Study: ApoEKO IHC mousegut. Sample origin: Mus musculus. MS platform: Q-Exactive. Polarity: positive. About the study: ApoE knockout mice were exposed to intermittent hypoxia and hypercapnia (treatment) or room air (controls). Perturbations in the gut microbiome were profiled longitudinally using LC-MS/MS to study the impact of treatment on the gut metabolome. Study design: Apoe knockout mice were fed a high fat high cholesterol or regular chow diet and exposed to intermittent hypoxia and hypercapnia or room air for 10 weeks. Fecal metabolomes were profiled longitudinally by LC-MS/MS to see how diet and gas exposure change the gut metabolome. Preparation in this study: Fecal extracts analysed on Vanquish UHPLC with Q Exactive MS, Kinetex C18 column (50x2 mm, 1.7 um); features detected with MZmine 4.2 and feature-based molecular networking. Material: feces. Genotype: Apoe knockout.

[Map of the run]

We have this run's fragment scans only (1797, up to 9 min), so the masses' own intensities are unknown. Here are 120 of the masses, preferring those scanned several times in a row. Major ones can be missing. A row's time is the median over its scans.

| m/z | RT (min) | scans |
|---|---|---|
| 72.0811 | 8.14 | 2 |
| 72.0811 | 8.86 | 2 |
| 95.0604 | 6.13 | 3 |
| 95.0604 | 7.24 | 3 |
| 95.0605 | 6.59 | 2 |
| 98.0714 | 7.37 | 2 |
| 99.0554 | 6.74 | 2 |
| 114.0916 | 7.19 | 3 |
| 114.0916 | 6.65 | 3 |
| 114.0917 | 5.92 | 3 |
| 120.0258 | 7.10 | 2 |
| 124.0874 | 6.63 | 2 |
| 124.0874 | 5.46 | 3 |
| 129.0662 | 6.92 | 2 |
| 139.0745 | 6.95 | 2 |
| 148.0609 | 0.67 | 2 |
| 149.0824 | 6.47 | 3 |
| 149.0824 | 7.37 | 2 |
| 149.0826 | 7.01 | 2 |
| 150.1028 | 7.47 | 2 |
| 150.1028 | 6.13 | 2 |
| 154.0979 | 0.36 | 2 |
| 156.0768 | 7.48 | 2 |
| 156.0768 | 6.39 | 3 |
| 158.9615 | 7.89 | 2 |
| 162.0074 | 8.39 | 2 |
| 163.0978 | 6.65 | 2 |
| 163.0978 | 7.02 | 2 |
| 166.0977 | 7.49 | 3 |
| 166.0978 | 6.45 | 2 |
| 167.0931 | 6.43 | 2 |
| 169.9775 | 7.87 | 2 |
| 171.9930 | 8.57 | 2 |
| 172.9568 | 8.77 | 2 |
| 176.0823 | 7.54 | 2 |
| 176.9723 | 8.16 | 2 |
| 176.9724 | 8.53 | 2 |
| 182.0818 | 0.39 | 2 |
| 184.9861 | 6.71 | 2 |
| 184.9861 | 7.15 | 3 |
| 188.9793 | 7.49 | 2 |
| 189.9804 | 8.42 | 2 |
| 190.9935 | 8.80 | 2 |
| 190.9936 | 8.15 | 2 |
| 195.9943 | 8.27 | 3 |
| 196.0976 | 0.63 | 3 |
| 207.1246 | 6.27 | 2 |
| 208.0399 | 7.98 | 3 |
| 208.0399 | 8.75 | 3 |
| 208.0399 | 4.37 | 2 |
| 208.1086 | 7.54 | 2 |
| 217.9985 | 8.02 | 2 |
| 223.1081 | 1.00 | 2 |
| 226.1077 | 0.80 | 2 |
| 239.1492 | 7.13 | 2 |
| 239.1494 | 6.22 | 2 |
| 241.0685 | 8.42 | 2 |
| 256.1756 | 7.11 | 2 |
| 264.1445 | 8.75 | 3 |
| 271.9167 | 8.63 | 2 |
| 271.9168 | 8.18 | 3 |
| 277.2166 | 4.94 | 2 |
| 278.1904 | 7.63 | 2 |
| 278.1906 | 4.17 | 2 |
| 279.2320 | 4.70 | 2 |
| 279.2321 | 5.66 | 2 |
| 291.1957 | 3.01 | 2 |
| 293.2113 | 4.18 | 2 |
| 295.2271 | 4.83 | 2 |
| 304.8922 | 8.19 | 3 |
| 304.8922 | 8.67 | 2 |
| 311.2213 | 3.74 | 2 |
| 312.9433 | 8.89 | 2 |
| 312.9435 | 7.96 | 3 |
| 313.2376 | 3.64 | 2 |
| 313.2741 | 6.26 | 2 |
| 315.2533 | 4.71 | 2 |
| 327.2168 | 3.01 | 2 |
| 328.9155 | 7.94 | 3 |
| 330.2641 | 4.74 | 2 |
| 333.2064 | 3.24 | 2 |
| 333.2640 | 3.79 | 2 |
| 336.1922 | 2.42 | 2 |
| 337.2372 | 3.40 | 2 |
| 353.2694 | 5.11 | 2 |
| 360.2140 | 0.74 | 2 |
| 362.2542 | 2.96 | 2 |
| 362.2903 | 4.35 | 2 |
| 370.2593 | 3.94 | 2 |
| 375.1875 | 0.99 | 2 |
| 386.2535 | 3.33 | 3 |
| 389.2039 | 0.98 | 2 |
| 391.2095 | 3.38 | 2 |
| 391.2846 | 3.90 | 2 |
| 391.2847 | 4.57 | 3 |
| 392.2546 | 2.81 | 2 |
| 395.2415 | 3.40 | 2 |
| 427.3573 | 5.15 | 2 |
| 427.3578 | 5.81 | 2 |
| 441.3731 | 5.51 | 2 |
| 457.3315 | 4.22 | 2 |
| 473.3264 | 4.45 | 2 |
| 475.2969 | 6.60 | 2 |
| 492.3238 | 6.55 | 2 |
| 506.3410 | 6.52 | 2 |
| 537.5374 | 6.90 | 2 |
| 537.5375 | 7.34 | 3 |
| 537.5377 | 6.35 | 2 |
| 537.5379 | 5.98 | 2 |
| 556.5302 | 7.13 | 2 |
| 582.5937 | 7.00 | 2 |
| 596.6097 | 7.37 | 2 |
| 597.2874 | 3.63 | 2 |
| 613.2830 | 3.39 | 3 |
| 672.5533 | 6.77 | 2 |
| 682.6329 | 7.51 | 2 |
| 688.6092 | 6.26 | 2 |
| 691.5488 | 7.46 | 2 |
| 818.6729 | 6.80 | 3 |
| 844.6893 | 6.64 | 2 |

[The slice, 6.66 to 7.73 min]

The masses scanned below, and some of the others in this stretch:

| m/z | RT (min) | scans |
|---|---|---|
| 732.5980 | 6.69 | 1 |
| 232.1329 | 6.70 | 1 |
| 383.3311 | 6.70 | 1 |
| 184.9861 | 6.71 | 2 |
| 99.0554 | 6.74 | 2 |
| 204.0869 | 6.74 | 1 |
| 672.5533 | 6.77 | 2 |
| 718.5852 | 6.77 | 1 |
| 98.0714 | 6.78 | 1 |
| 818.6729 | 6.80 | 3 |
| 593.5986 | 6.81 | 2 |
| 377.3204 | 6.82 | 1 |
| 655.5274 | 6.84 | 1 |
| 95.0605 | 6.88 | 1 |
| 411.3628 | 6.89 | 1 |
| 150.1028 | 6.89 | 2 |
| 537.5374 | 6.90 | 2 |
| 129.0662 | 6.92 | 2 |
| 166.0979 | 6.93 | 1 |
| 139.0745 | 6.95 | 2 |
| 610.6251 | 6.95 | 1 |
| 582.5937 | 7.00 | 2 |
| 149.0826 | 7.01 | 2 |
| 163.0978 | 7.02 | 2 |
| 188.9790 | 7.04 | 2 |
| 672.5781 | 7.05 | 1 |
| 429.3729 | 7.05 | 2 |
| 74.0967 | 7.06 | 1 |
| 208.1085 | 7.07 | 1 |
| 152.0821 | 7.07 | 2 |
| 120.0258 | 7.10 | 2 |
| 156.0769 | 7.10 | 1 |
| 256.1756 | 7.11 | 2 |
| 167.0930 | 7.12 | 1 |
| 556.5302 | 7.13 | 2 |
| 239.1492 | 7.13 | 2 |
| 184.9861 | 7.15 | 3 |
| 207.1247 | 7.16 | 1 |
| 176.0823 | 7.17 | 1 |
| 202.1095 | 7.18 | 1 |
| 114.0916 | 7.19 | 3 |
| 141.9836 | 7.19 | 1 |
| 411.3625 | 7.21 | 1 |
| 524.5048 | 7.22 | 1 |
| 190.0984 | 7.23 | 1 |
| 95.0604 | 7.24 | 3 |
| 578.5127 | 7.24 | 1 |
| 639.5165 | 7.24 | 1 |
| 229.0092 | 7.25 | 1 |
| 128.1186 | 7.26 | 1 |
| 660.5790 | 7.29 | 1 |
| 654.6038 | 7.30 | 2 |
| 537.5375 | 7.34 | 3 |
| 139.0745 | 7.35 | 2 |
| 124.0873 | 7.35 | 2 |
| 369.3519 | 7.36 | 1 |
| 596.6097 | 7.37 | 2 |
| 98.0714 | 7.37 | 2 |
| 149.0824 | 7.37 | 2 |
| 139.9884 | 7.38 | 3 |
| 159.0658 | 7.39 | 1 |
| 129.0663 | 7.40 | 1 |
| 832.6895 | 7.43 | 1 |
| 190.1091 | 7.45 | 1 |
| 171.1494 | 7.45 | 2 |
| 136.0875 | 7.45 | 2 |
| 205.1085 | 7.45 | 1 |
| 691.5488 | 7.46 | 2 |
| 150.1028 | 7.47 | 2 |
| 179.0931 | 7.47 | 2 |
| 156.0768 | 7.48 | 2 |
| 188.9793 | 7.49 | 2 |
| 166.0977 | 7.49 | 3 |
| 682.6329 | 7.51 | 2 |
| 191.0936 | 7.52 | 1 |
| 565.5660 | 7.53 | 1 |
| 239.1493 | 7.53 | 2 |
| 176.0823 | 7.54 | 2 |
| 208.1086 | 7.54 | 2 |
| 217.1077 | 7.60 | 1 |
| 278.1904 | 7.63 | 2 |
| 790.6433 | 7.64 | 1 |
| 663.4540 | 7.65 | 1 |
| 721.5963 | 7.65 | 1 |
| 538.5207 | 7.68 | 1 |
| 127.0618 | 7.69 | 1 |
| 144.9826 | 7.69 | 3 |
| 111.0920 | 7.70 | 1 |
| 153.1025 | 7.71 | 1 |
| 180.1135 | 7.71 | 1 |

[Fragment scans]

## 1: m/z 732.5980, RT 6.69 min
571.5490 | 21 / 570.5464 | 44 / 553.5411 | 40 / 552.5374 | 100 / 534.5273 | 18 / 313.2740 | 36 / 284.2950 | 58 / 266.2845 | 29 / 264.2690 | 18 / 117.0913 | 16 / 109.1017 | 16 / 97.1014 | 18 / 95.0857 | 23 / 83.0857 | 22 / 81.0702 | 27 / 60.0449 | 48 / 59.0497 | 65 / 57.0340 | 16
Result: [M+H]+ of HexCer 35:0;O3, C41H81NO9. Estimated probability 0.94.
Fragment ions:
- m/z 570.5464 C35H72NO4+
- m/z 552.5374 C35H70NO3+
- m/z 534.5273 C35H68NO2+
- m/z 313.2740 C19H37O3+
- m/z 284.2950 C18H38NO+
- m/z 266.2845 C18H36N+
- m/z 264.2690 C18H34N+
- m/z 117.0913 C6H13O2+
- m/z 109.1017 C8H13+
- m/z 97.1014 C7H13+
- m/z 95.0857 C7H11+
- m/z 83.0857 C6H11+
- m/z 81.0702 C6H9+
- m/z 60.0449 C2H6NO+
- m/z 59.0497 C3H7O+
- m/z 57.0340 C3H5O+

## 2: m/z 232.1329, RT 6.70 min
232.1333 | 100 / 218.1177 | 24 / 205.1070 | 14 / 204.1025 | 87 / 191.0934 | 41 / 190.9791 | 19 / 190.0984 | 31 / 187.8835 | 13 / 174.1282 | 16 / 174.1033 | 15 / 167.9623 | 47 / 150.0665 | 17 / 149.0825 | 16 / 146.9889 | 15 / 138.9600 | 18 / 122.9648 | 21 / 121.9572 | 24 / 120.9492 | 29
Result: C14H18NO2+; most likely C14H17NO2 as [M+H]+. No structure assigned.

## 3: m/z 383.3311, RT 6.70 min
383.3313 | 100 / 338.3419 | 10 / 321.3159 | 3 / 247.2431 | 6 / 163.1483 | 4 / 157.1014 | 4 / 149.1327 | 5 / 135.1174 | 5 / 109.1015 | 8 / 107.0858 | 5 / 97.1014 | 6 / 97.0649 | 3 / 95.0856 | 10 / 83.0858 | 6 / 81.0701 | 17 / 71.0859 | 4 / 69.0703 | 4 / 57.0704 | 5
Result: Composition C27H43O+; not identified further. Estimated probability 1.00.
Structure candidates for C27H42O [M+H]+, most likely first:
- 0.32 3,5-cholestadien-7-one, CC(C)CCCC(C)C1CCC2C3C(=O)C=C4C=CCCC4(C)C3CCC12C
- 0.10 CC(C)CCCC(C)C1CCC2C3C=CC4CC(=O)C=CC4(C)C3CCC12C
- 0.58 something else
Fragment ions:
- m/z 383.3313 C27H43O+ precursor
- m/z 247.2431 C18H31+
- m/z 163.1483 C12H19+
- m/z 157.1014 C12H13+
- m/z 149.1327 C11H17+
- m/z 135.1174 C10H15+
- m/z 109.1015 C8H13+
- m/z 107.0858 C8H11+
- m/z 97.1014 C7H13+
- m/z 97.0649 C6H9O+
- m/z 95.0856 C7H11+
- m/z 83.0858 C6H11+
- m/z 81.0701 C6H9+
- m/z 71.0859 C5H11+
- m/z 69.0703 C5H9+
- m/z 57.0704 C4H9+

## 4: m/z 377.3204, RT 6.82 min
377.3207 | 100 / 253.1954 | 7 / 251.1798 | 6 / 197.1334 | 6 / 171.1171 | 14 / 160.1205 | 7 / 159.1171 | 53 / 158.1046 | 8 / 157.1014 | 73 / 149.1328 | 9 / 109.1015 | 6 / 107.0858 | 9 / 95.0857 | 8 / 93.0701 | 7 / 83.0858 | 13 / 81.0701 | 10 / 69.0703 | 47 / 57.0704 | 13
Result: Composition C28H41+; not identified further. Estimated probability 0.99.
Structure candidates for C28H44O2 [M+H-2H2O]+, most likely first:
- 0.06 CC1=C(C=CC2=CCCC3(C)C2CCC3C(C)C=CC(C)C(C)C)CC(O)CC1O
- 0.05 CC(C)C(C)C=CC(C)C1CCC2C3=C(CCC21C)C1(C)CCC(O)CC1(O)C=C3 (in silico)
- 0.89 something else
Fragment ions:
- m/z 377.3207 C28H41+ precursor
- m/z 253.1954 C19H25+
- m/z 251.1798 C19H23+
- m/z 197.1334 C15H17+
- m/z 171.1171 C13H15+
- m/z 159.1171 C12H15+
- m/z 157.1014 C12H13+
- m/z 149.1328 C11H17+
- m/z 109.1015 C8H13+
- m/z 107.0858 C8H11+
- m/z 95.0857 C7H11+
- m/z 93.0701 C7H9+
- m/z 83.0858 C6H11+
- m/z 81.0701 C6H9+
- m/z 69.0703 C5H9+
- m/z 57.0704 C4H9+

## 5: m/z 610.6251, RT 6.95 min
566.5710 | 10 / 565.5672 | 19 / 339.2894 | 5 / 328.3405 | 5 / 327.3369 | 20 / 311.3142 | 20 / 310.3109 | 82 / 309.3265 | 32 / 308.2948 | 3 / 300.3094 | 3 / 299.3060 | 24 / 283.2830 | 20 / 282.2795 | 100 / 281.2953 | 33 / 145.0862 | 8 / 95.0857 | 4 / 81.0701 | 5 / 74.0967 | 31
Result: Composition C38H80N3O2+; not identified further. Another ion of the same compound would help confirm this. Estimated probability 0.95.
Fragment ions:
- m/z 565.5672 C36H73N2O2+ (loss of C2H7N)
- m/z 327.3369 C20H43N2O+
- m/z 310.3109 C20H40NO+
- m/z 309.3265 C20H41N2+
- m/z 299.3060 C18H39N2O+
- m/z 282.2795 C18H36NO+
- m/z 281.2953 C18H37N2+
- m/z 95.0857 C7H11+
- m/z 81.0701 C6H9+
- m/z 74.0967 C4H12N+

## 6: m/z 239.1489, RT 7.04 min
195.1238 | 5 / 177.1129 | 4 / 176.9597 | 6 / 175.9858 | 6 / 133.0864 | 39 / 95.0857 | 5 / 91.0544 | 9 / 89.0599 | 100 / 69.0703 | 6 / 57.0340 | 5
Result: [M+H]+ of C10H22O6, probably pentaethylene glycol, OCCOCCOCCOCCOCCO. Estimated probability 0.87.
Structure candidates for C10H22O6 [M+H]+, most likely first:
- 0.87 pentaethylene glycol, OCCOCCOCCOCCOCCO
- 0.13 something else
Fragment ions:
- m/z 195.1238 C8H19O5+ (loss of C2H4O)
- m/z 177.1129 C8H17O4+ (*CCOCCOCCOCCO)
- m/z 133.0864 C6H13O3+ (*CCOCCOCCO)
- m/z 95.0857 C7H11+
- m/z 91.0544 C7H7+
- m/z 89.0599 C4H9O2+ (*CCOCCO)
- m/z 69.0703 C5H9+
- m/z 57.0340 C3H5O+

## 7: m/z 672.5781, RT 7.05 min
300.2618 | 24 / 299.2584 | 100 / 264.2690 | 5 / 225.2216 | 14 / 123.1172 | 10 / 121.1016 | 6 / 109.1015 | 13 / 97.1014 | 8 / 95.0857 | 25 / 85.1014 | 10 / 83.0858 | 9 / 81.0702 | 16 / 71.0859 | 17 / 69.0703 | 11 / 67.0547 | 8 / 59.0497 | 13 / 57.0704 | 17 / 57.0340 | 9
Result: Level 4: C39H78NO7+.
Fragment ions:
- m/z 299.2584 C18H35O3+
- m/z 264.2690 C18H34N+
- m/z 225.2216 C15H29O+
- m/z 123.1172 C9H15+
- m/z 109.1015 C8H13+
- m/z 97.1014 C7H13+
- m/z 95.0857 C7H11+
- m/z 85.1014 C6H13+
- m/z 83.0858 C6H11+
- m/z 81.0702 C6H9+
- m/z 71.0859 C5H11+
- m/z 69.0703 C5H9+
- m/z 67.0547 C5H7+
- m/z 59.0497 C3H7O+
- m/z 57.0704 C4H9+
- m/z 57.0340 C3H5O+

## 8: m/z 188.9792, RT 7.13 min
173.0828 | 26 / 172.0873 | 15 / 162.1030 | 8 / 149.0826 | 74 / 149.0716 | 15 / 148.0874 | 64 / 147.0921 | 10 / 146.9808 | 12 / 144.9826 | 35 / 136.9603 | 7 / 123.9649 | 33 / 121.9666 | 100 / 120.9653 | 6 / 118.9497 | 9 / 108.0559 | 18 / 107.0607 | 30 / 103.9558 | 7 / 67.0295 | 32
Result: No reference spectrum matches. No confident formula.

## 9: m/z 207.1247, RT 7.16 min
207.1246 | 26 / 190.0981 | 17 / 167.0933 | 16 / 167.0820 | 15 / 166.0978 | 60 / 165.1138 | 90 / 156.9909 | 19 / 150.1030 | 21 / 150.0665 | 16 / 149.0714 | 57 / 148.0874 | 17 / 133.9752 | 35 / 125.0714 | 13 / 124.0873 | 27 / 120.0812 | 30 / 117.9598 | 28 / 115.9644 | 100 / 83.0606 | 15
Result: Ion formula probably C10H15N4O+. Another ion of the same compound would help confirm this. Estimated probability 0.75.
Fragment ions:
- m/z 207.1246 C10H15N4O+ precursor
- m/z 190.0981 C10H12N3O+ (loss of NH3)
- m/z 167.0933 C7H11N4O+ (loss of C3H4)
- m/z 166.0978 C8H12N3O+ (loss of C2H3N)
- m/z 165.1138 C8H13N4+ (loss of C2H2O)
- m/z 150.1030 C8H12N3+ (loss of C2H3NO)
- m/z 150.0665 C7H8N3O+ (loss of C3H7N)
- m/z 149.0714 C8H9N2O+ (loss of C2H6N2)
- m/z 148.0874 C8H10N3+ (loss of C2H5NO)
- m/z 125.0714 C6H9N2O+ (loss of C4H6N2)
- m/z 124.0873 C6H10N3+ (loss of C4H5NO)
- m/z 120.0812 C8H10N+ (loss of C2H5N3O)
- m/z 83.0606 C4H7N2+

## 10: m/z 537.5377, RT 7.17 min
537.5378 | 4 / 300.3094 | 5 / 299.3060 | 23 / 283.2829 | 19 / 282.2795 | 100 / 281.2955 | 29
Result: [M+H]+ of C34H68N2O2; a weak lead is N-[2-(hexadecanoylamino)ethyl]hexadecanamide, CCCCCCCCCCCCCCCC(=O)NCCNC(=O)CCCCCCCCCCCCCCC or something close to it. Estimated probability 0.68. Class: Fatty Acyls.
Fragment ions:
- m/z 537.5378 C34H69N2O2+ precursor
- m/z 299.3060 C18H39N2O+
- m/z 282.2795 C18H36NO+
- m/z 281.2955 C18H37N2+

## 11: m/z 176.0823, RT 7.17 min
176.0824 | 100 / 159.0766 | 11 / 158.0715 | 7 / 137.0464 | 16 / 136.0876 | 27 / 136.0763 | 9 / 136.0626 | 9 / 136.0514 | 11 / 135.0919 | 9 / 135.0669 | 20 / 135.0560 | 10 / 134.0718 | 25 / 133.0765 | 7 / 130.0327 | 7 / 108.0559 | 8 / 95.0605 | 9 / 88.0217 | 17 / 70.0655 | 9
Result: Ion formula probably C9H10N3O+. Estimated probability 0.52.
Fragment ions:
- m/z 176.0824 C9H10N3O+ precursor
- m/z 158.0715 C9H8N3+ (loss of H2O)
- m/z 136.0763 C8H10NO+ (loss of CN2)
- m/z 136.0626 C7H8N2O+•
- m/z 136.0514 C6H6N3O+ (loss of C3H4)
- m/z 135.0560 C7H7N2O+ (loss of C2H3N)
- m/z 134.0718 C7H8N3+ (loss of C2H2O)
- m/z 133.0765 C8H9N2+ (loss of HNCO)
- m/z 108.0559 C5H6N3+ (loss of C4H4O)
- m/z 95.0605 C5H7N2+ (loss of C4H3NO)

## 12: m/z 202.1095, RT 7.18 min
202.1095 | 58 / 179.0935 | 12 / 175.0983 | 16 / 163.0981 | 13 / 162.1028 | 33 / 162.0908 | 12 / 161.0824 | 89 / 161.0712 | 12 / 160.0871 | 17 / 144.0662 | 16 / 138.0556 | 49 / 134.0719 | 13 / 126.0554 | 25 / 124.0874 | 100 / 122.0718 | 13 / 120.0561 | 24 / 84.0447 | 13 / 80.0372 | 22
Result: Ion formula probably C10H12N5+. The call may need more than this one scan. Estimated probability 0.64.
Fragment ions:
- m/z 202.1095 C10H12N5+ precursor
- m/z 175.0983 C9H11N4+ (loss of HCN)
- m/z 163.0981 C8H11N4+ (loss of C2HN)
- m/z 162.1028 C9H12N3+ (loss of CN2)
- m/z 162.0908 C8H10N4+•
- m/z 161.0824 C8H9N4+ (loss of C2H3N)
- m/z 160.0871 C9H10N3+ (loss of CH2N2)
- m/z 134.0719 C7H8N3+ (loss of C3H4N2)
- m/z 124.0874 C6H10N3+ (loss of C4H2N2)
- m/z 122.0718 C6H8N3+ (loss of C4H4N2)
- m/z 120.0561 C6H6N3+ (loss of C4H6N2)
- m/z 80.0372 C4H4N2+•

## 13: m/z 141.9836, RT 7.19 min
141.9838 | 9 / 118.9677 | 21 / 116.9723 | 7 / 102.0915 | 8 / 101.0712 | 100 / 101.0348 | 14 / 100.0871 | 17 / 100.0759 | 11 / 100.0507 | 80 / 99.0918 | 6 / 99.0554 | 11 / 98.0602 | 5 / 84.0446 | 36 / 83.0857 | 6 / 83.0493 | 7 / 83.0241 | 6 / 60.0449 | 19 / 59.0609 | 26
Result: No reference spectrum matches. No confident formula.

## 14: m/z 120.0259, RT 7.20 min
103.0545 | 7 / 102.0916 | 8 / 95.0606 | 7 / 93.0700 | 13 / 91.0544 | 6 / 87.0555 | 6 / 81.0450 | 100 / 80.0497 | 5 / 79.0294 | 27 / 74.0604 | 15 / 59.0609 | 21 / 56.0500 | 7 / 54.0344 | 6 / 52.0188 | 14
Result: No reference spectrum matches. No confident formula.

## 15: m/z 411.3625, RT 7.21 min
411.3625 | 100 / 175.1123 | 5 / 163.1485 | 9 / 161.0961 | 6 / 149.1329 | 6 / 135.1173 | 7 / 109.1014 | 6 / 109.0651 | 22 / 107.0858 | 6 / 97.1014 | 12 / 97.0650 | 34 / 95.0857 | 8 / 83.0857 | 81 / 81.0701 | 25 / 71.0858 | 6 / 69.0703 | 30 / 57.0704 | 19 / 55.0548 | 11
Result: Composition C29H47O+; not identified further. Estimated probability 1.00. Class: Steroids and steroid derivatives.
Fragment ions:
- m/z 411.3625 C29H47O+ precursor
- m/z 175.1123 C12H15O+
- m/z 163.1485 C12H19+
- m/z 161.0961 C11H13O+
- m/z 149.1329 C11H17+
- m/z 135.1173 C10H15+
- m/z 109.1014 C8H13+
- m/z 109.0651 C7H9O+
- m/z 107.0858 C8H11+
- m/z 97.1014 C7H13+
- m/z 97.0650 C6H9O+
- m/z 95.0857 C7H11+
- m/z 83.0857 C6H11+
- m/z 81.0701 C6H9+
- m/z 71.0858 C5H11+
- m/z 69.0703 C5H9+
- m/z 57.0704 C4H9+
- m/z 55.0548 C4H7+

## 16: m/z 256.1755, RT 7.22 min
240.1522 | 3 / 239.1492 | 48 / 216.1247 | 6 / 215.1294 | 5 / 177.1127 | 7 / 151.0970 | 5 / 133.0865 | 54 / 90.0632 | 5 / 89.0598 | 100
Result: Appears at about the same time as scan 6, and the two masses fit one molecule, C10H22O6, as [M+H]+ there and [M+NH4]+ here. [M+NH4]+ of C10H22O6, probably pentaethylene glycol, OCCOCCOCCOCCOCCO. Estimated probability 0.88. Class: Organooxygen compounds.
Structure candidates for C10H22O6 [M+NH4]+, most likely first:
- 0.88 pentaethylene glycol, OCCOCCOCCOCCOCCO
- 0.12 something else
Fragment ions:
- m/z 239.1492 C10H23O6+ (loss of NH3)
- m/z 177.1127 C8H17O4+ (*CCOCCOCCOCCO)
- m/z 151.0970 C6H15O4+ (*OCCOCCOCCO)
- m/z 133.0865 C6H13O3+ (*CCOCCOCCO)
- m/z 89.0598 C4H9O2+ (*CCOCCO)

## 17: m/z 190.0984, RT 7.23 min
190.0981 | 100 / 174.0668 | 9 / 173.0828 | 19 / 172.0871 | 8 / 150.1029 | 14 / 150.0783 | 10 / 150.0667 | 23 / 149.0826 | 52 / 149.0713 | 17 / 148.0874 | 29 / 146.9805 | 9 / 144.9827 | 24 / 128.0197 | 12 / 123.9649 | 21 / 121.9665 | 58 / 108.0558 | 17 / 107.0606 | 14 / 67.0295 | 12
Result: Ion formula probably C10H12N3O+. The call may need more than this one scan.

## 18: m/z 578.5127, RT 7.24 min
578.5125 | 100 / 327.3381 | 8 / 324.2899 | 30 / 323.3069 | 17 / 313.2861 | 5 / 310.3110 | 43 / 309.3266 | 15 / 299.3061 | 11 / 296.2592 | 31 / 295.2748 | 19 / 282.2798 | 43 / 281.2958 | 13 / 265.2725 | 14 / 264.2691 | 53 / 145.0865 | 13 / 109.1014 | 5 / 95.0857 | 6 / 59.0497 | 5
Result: A weak lead: Cer 34:0;O3, C34H69NO4, [M+Na]+. Another ion of the same compound would help confirm this. Estimated probability 0.66.
Fragment ions:
- m/z 578.5125 C34H69NNaO4+ precursor
- m/z 324.2899 C20H38NO2+
- m/z 310.3110 C20H40NO+
- m/z 296.2592 C18H34NO2+
- m/z 282.2798 C18H36NO+
- m/z 264.2691 C18H34N+
- m/z 145.0865 C7H13O3+
- m/z 109.1014 C8H13+
- m/z 95.0857 C7H11+
- m/z 59.0497 C3H7O+

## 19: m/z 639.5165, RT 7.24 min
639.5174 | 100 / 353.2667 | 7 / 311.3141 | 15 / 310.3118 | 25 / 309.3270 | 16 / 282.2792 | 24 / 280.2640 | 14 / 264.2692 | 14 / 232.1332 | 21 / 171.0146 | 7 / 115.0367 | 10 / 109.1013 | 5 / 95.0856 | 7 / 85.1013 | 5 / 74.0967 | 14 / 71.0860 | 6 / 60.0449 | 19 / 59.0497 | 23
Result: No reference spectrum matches. No confident formula. Fragments with one fitting formula: 109.1013 C8H13+, 95.0856 C7H11+, 85.1013 C6H13+, 74.0967 C4H12N+, 71.0860 C5H11+, 60.0449 C2H6NO+, 59.0497 C3H7O+.

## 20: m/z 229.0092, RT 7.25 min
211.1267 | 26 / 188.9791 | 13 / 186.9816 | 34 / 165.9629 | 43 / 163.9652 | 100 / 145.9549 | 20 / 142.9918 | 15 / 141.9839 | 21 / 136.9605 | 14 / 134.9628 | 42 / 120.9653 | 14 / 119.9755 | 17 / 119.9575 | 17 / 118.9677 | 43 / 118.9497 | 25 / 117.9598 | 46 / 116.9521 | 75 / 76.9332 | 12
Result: Likely inorganic or metal-containing ion. Estimated probability 0.80.

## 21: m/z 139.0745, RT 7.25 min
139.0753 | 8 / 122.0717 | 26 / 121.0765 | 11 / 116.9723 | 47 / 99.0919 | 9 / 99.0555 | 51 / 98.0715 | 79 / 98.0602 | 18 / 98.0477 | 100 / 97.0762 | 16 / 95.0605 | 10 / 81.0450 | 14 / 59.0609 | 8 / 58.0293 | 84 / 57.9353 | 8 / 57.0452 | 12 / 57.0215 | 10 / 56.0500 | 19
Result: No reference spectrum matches. No confident formula. Fragments with one fitting formula: 122.0717 C6H8N3+, 99.0555 C4H7N2O+, 98.0715 C4H8N3+, 98.0602 C5H8NO+, 97.0762 C5H9N2+, 95.0605 C5H7N2+, 81.0450 C4H5N2+, 59.0609 C2H7N2+.

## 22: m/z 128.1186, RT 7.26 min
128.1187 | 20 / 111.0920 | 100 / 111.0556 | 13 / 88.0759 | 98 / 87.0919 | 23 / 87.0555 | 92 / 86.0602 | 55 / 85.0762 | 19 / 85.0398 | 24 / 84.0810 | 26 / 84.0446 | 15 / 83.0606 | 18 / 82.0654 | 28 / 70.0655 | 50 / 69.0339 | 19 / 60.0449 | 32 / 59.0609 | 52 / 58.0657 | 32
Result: Composition C6H14N3+; not identified further. A better scan would help confirm this.

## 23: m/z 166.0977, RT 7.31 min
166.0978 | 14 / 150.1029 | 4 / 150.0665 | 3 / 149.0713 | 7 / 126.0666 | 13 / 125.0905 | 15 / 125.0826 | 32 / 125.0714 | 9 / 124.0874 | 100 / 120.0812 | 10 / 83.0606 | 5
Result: C8H12N3O+; most likely C8H11N3O as [M+H]+. No structure assigned. Estimated probability 0.88.
Structure candidates for C8H11N3O [M+H]+, most likely first:
- 0.09 N-(2,5-dimethylpyrimidin-4-yl)acetamide, CC(=O)Nc1nc(C)ncc1C (in silico)
- 0.04 CC(=O)Nc1cnc(C)nc1C (in silico)
- 0.04 CC(=O)Nc1nc(C)cnc1C (in silico)
- 0.83 something else
Fragment ions:
- m/z 166.0978 C8H12N3O+ precursor
- m/z 149.0713 C8H9N2O+ (loss of NH3)
- m/z 126.0666 C5H8N3O+ (loss of C3H4)
- m/z 125.0714 C6H9N2O+ (loss of C2H3N)
- m/z 124.0874 C6H10N3+ (loss of C2H2O)
- m/z 83.0606 C4H7N2+ (loss of C4H5NO)

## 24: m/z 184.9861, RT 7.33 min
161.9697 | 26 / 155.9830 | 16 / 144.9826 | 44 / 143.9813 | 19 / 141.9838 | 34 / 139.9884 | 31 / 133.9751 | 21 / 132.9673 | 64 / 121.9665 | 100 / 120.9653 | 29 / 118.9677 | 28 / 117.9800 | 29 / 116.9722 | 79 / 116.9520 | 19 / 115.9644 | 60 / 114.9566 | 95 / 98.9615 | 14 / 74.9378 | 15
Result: Likely inorganic or metal-containing ion. Estimated probability 0.80.

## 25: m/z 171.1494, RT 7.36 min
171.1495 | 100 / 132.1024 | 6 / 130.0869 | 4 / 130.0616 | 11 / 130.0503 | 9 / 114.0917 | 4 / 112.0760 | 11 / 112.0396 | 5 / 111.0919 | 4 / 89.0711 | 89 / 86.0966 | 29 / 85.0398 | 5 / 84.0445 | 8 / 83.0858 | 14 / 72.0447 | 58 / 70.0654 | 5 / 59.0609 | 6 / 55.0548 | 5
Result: C9H19N2O+; most likely C9H18N2O as [M+H]+. No structure assigned. Estimated probability 0.89.
Structure candidates for C9H18N2O [M+H]+, most likely first:
- 0.45 3-Cyclohexyl-1,1-dimethylurea, CN(C)C(=O)NC1CCCCC1
- 0.55 something else
Fragment ions:
- m/z 171.1495 C9H19N2O+ precursor
- m/z 114.0917 C6H12NO+ (loss of C3H7N)
- m/z 112.0760 C6H10NO+ (loss of C3H9N)
- m/z 111.0919 C6H11N2+ (loss of C3H8O)
- m/z 89.0711 C3H9N2O+ (loss of C6H10)
- m/z 86.0966 C5H12N+ (loss of C4H7NO)
- m/z 85.0398 C3H5N2O+ (loss of C6H14)
- m/z 84.0445 C4H6NO+ (loss of C5H13N)
- m/z 83.0858 C6H11+ (loss of C3H8N2O)
- m/z 72.0447 C3H6NO+ (loss of C6H13N)
- m/z 70.0654 C4H8N+
- m/z 59.0609 C2H7N2+
- m/z 55.0548 C4H7+

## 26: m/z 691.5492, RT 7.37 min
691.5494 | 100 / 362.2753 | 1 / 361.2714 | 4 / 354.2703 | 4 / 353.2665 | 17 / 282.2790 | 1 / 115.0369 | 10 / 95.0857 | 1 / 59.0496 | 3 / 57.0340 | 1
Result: C40H76NaO7+; most likely C40H76O7 as [M+Na]+. No structure assigned. Estimated probability 0.73.
Fragment ions:
- m/z 691.5494 C40H76NaO7+ precursor
- m/z 361.2714 C21H38NaO3+
- m/z 353.2665 C19H38NaO4+
- m/z 115.0369 C3H8NaO3+
- m/z 95.0857 C7H11+
- m/z 59.0496 C3H7O+
- m/z 57.0340 C3H5O+

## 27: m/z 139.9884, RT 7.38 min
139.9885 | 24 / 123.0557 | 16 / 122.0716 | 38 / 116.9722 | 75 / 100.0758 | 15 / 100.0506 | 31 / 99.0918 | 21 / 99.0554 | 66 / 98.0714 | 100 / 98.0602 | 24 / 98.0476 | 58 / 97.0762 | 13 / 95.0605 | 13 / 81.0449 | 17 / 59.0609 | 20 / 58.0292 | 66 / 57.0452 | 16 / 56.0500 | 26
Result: Likely inorganic or metal-containing ion. A better scan would help confirm this. Estimated probability 0.72.

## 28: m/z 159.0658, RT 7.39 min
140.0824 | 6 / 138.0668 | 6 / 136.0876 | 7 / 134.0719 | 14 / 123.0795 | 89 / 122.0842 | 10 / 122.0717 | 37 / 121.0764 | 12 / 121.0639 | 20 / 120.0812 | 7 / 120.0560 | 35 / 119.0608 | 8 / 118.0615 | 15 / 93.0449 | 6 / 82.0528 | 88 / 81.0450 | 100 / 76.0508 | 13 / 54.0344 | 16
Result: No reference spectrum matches. No confident formula. Fragments with one fitting formula: 122.0717 C6H8N3+, 120.0812 C8H10N+, 120.0560 C6H6N3+, 93.0449 C5H5N2+, 81.0450 C4H5N2+, 54.0344 C3H4N+.

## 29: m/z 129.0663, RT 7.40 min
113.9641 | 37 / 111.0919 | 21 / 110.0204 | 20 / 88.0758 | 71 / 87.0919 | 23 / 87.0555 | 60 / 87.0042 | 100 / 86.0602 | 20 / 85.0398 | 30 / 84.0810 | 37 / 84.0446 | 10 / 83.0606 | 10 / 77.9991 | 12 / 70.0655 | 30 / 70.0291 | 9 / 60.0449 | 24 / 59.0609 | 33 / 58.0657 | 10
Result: Ion formula probably C5H9N2O2+. Much of the strong signal is not assigned to this ion.

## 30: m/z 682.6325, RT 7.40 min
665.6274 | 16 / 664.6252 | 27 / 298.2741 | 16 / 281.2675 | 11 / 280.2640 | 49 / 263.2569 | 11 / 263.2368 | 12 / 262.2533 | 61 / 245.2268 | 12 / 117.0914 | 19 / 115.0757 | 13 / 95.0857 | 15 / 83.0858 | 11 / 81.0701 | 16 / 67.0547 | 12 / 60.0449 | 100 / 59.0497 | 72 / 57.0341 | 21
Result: C42H84NO5+; most likely C42H83NO5 as [M+H]+. No structure assigned. Estimated probability 0.96.
Fragment ions:
- m/z 664.6252 C42H82NO4+ (loss of H2O)
- m/z 298.2741 C18H36NO2+
- m/z 280.2640 C18H34NO+
- m/z 263.2368 C18H31O+
- m/z 262.2533 C18H32N+
- m/z 245.2268 C18H29+
- m/z 117.0914 C6H13O2+
- m/z 115.0757 C6H11O2+
- m/z 95.0857 C7H11+
- m/z 83.0858 C6H11+
- m/z 81.0701 C6H9+
- m/z 67.0547 C5H7+
- m/z 60.0449 C2H6NO+
- m/z 59.0497 C3H7O+
- m/z 57.0341 C3H5O+

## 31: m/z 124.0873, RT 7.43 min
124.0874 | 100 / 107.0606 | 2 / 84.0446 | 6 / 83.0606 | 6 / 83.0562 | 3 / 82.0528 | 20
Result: Ion formula probably C6H10N3+. Estimated probability 0.86.
Fragment ions:
- m/z 124.0874 C6H10N3+ precursor
- m/z 107.0606 C6H7N2+ (loss of NH3)
- m/z 83.0606 C4H7N2+ (loss of C2H3N)

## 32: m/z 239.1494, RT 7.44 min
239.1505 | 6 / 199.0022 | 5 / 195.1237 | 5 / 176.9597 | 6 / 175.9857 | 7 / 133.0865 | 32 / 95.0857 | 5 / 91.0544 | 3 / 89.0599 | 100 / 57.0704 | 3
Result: Tentatively pentaethylene glycol, OCCOCCOCCOCCOCCO (C10H22O6, [M+H]+). Estimated probability 0.51. Class: Organooxygen compounds.
Structure candidates for C10H22O6 [M+H]+, most likely first:
- 0.51 pentaethylene glycol, OCCOCCOCCOCCOCCO
- 0.49 something else
Fragment ions:
- m/z 239.1505 C10H23O6+ precursor
- m/z 195.1237 C8H19O5+ (loss of C2H4O)
- m/z 133.0865 C6H13O3+
- m/z 95.0857 C7H11+
- m/z 89.0599 C4H9O2+

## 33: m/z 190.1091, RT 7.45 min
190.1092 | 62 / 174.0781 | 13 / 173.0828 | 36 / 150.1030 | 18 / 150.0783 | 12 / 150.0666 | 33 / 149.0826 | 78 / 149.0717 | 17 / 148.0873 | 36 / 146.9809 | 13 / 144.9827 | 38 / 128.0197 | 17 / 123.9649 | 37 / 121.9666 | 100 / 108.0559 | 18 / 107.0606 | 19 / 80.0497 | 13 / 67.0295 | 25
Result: Ion formula probably C9H12N5+. Estimated probability 0.59.
Fragment ions:
- m/z 190.1092 C9H12N5+ precursor
- m/z 174.0781 C8H8N5+ (loss of CH4)
- m/z 173.0828 C9H9N4+ (loss of NH3)
- m/z 150.1030 C8H12N3+ (loss of CN2)
- m/z 150.0783 C6H8N5+ (loss of C3H4)
- m/z 149.0826 C7H9N4+ (loss of C2H3N)
- m/z 148.0873 C8H10N3+ (loss of CH2N2)
- m/z 108.0559 C5H6N3+ (loss of C4H6N2)
- m/z 107.0606 C6H7N2+ (loss of C3H5N3)
- m/z 80.0497 C5H6N+
- m/z 67.0295 C3H3N2+

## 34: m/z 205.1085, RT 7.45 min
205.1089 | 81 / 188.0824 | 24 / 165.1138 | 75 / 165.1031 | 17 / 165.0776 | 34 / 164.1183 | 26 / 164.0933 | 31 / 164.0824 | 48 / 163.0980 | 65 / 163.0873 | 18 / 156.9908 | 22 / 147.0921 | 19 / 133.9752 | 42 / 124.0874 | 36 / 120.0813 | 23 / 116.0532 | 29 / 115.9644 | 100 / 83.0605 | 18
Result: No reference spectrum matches. No confident formula. Mass differences fit NH3 to 188.0824, C2H2O to 163.0980. Fragments with one fitting formula: 165.1138 C8H13N4+, 164.0933 C7H10N5+, 163.0980 C8H11N4+, 147.0921 C9H11N2+, 124.0874 C6H10N3+, 120.0813 C8H10N+, 83.0605 C4H7N2+. Commonly read as 120.0813 (phenylalanine immonium), though other structures fit.

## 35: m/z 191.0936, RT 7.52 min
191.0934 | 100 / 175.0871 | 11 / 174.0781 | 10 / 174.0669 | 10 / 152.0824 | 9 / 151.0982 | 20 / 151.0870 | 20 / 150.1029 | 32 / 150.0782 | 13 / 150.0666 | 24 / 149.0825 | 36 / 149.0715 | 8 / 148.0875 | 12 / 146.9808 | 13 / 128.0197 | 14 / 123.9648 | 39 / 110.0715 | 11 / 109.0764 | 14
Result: Ion formula probably C9H11N4O+. Estimated probability 0.54.
Fragment ions:
- m/z 191.0934 C9H11N4O+ precursor
- m/z 174.0669 C9H8N3O+ (loss of NH3)
- m/z 152.0824 C7H10N3O+ (loss of C2HN)
- m/z 151.0870 C8H11N2O+ (loss of CN2)
- m/z 150.0782 C8H10N2O+•
- m/z 150.0666 C7H8N3O+ (loss of C2H3N)
- m/z 149.0825 C7H9N4+ (loss of C2H2O)
- m/z 149.0715 C8H9N2O+ (loss of CH2N2)
- m/z 148.0875 C8H10N3+ (loss of HNCO)
- m/z 110.0715 C5H8N3+ (loss of C4H3NO)
- m/z 109.0764 C6H9N2+ (loss of C3H2N2O)

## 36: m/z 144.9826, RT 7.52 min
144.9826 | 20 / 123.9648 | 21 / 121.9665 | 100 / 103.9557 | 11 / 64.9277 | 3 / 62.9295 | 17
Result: Likely inorganic or metal-containing ion. Estimated probability 0.80.

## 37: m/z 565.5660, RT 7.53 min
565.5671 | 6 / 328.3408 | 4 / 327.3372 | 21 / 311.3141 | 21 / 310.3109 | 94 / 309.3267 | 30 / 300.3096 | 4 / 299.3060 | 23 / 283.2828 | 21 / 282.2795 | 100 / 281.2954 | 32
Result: Likely N-[2-(hexadecanoylamino)ethyl]octadecanamide, CCCCCCCCCCCCCCCCCC(=O)NCCNC(=O)CCCCCCCCCCCCCCC or a close isomer (C36H72N2O2, [M+H]+). Estimated probability 0.73. Class: Fatty Acyls.
Fragment ions:
- m/z 565.5671 C36H73N2O2+ precursor
- m/z 327.3372 C20H43N2O+
- m/z 310.3109 C20H40NO+
- m/z 309.3267 C20H41N2+
- m/z 299.3060 C18H39N2O+
- m/z 282.2795 C18H36NO+
- m/z 281.2954 C18H37N2+

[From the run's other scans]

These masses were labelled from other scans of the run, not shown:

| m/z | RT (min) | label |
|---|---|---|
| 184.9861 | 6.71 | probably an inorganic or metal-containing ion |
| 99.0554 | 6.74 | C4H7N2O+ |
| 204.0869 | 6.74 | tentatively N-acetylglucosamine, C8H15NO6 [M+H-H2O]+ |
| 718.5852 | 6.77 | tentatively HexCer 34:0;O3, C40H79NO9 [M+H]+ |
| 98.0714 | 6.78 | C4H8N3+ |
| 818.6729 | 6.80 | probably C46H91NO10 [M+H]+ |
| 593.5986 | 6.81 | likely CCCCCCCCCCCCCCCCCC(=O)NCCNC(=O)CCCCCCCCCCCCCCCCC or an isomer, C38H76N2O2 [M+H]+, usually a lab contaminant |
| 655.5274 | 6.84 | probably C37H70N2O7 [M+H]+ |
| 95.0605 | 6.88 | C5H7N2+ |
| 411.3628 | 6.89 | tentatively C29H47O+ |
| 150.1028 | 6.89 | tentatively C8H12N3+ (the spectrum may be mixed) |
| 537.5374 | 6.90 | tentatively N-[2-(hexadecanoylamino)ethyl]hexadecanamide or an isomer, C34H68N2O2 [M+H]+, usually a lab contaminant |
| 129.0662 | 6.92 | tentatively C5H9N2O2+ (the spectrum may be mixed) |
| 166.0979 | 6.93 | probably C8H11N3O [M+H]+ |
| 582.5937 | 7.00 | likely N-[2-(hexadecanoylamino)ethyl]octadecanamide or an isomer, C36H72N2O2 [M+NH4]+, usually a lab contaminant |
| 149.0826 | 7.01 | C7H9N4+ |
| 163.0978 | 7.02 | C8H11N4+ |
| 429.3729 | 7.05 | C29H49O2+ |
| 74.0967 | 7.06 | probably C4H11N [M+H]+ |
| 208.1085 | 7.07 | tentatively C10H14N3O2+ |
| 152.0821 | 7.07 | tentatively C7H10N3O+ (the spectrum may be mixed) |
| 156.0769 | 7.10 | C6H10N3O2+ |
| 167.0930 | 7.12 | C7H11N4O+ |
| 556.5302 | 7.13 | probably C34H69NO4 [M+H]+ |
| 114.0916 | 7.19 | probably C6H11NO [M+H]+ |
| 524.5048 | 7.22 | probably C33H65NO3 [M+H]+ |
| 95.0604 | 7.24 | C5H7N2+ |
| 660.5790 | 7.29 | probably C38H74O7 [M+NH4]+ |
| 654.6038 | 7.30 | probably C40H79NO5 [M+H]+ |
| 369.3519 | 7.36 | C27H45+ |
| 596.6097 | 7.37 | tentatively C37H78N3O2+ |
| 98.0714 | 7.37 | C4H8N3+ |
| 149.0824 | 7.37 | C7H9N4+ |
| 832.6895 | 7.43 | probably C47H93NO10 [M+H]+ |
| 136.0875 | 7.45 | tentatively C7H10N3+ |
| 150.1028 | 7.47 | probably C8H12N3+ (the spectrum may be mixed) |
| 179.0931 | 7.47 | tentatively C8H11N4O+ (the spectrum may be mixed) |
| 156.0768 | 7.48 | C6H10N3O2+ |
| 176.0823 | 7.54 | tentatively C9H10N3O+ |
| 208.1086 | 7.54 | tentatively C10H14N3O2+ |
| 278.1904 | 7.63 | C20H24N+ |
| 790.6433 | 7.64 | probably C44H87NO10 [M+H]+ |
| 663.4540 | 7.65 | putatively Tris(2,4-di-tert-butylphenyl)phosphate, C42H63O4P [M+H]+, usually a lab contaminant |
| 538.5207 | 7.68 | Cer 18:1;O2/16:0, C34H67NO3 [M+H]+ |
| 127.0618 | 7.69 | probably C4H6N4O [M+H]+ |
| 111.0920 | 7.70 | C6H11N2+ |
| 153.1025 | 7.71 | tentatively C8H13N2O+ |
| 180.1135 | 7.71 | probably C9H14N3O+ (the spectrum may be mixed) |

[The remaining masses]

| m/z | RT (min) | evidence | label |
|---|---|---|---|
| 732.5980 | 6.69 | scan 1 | HexCer 35:0;O3, C41H81NO9 [M+H]+ |
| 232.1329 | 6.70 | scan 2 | probably C14H17NO2 [M+H]+ |
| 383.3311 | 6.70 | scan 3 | C27H43O+ |
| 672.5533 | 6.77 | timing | probably [M+NH4]+ of the molecule that gives 655.5274 (C37H70N2O7) |
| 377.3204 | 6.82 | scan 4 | C28H41+ |
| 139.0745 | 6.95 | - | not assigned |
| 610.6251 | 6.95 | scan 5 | probably C38H80N3O2+ |
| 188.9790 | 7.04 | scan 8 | not assigned |
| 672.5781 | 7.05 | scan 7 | C39H78NO7+ |
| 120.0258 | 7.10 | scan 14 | not assigned |
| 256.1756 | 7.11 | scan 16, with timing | probably [M+NH4]+ of the molecule that gives 239.1492 (likely pentaethylene glycol), usually a lab contaminant |
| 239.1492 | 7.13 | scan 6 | likely pentaethylene glycol, C10H22O6 [M+H]+, usually a lab contaminant |
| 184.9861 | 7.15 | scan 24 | probably an inorganic or metal-containing ion |
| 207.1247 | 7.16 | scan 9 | tentatively C10H15N4O+ |
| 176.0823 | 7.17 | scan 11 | tentatively C9H10N3O+ |
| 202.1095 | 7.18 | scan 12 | tentatively C10H12N5+ |
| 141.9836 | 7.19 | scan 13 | not assigned |
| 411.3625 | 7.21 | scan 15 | C29H47O+ |
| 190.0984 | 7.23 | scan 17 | tentatively C10H12N3O+ |
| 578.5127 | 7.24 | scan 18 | tentatively Cer 34:0;O3, C34H69NO4 [M+Na]+ |
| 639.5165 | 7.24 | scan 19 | not assigned |
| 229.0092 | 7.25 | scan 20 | probably an inorganic or metal-containing ion |
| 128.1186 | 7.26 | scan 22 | probably C6H14N3+ |
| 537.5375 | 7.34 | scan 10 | tentatively N-[2-(hexadecanoylamino)ethyl]hexadecanamide or an isomer, C34H68N2O2 [M+H]+, usually a lab contaminant |
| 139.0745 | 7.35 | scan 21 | not assigned |
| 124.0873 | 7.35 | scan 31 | tentatively C6H10N3+ |
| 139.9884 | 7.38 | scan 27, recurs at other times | probably an inorganic or metal-containing ion (perhaps background, or a peak's tail) |
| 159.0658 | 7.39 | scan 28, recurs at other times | not assigned (perhaps background, or a peak's tail) |
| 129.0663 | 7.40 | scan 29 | tentatively C5H9N2O2+ (the spectrum may be mixed) |
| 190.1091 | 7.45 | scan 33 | tentatively C9H12N5+ |
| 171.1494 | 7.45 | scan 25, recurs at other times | probably C9H18N2O [M+H]+ (perhaps background, or a peak's tail) |
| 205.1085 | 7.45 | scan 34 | not assigned |
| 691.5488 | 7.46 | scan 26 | probably C40H76O7 [M+Na]+ |
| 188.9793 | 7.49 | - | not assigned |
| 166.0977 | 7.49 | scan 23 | probably C8H11N3O [M+H]+ |
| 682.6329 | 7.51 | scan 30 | probably C42H83NO5 [M+H]+ |
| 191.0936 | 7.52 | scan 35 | tentatively C9H11N4O+ |
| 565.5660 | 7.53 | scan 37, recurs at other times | likely N-[2-(hexadecanoylamino)ethyl]octadecanamide or an isomer, C36H72N2O2 [M+H]+, usually a lab contaminant (perhaps background, or a peak's tail) |
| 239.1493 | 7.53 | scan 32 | tentatively pentaethylene glycol, C10H22O6 [M+H]+, usually a lab contaminant |
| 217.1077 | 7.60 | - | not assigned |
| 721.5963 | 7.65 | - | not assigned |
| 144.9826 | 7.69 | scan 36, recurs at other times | probably an inorganic or metal-containing ion (perhaps background, or a peak's tail) |

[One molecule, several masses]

- At 6.84 min, 2 masses probably come from one molecule, C37H70N2O7: 655.5274 [M+H]+ and 672.5533 [M+NH4]+.
- At 7.13 min, 2 masses probably come from one molecule, likely pentaethylene glycol (C10H22O6), usually a lab contaminant: 239.1492 [M+H]+ and 256.1756 [M+NH4]+.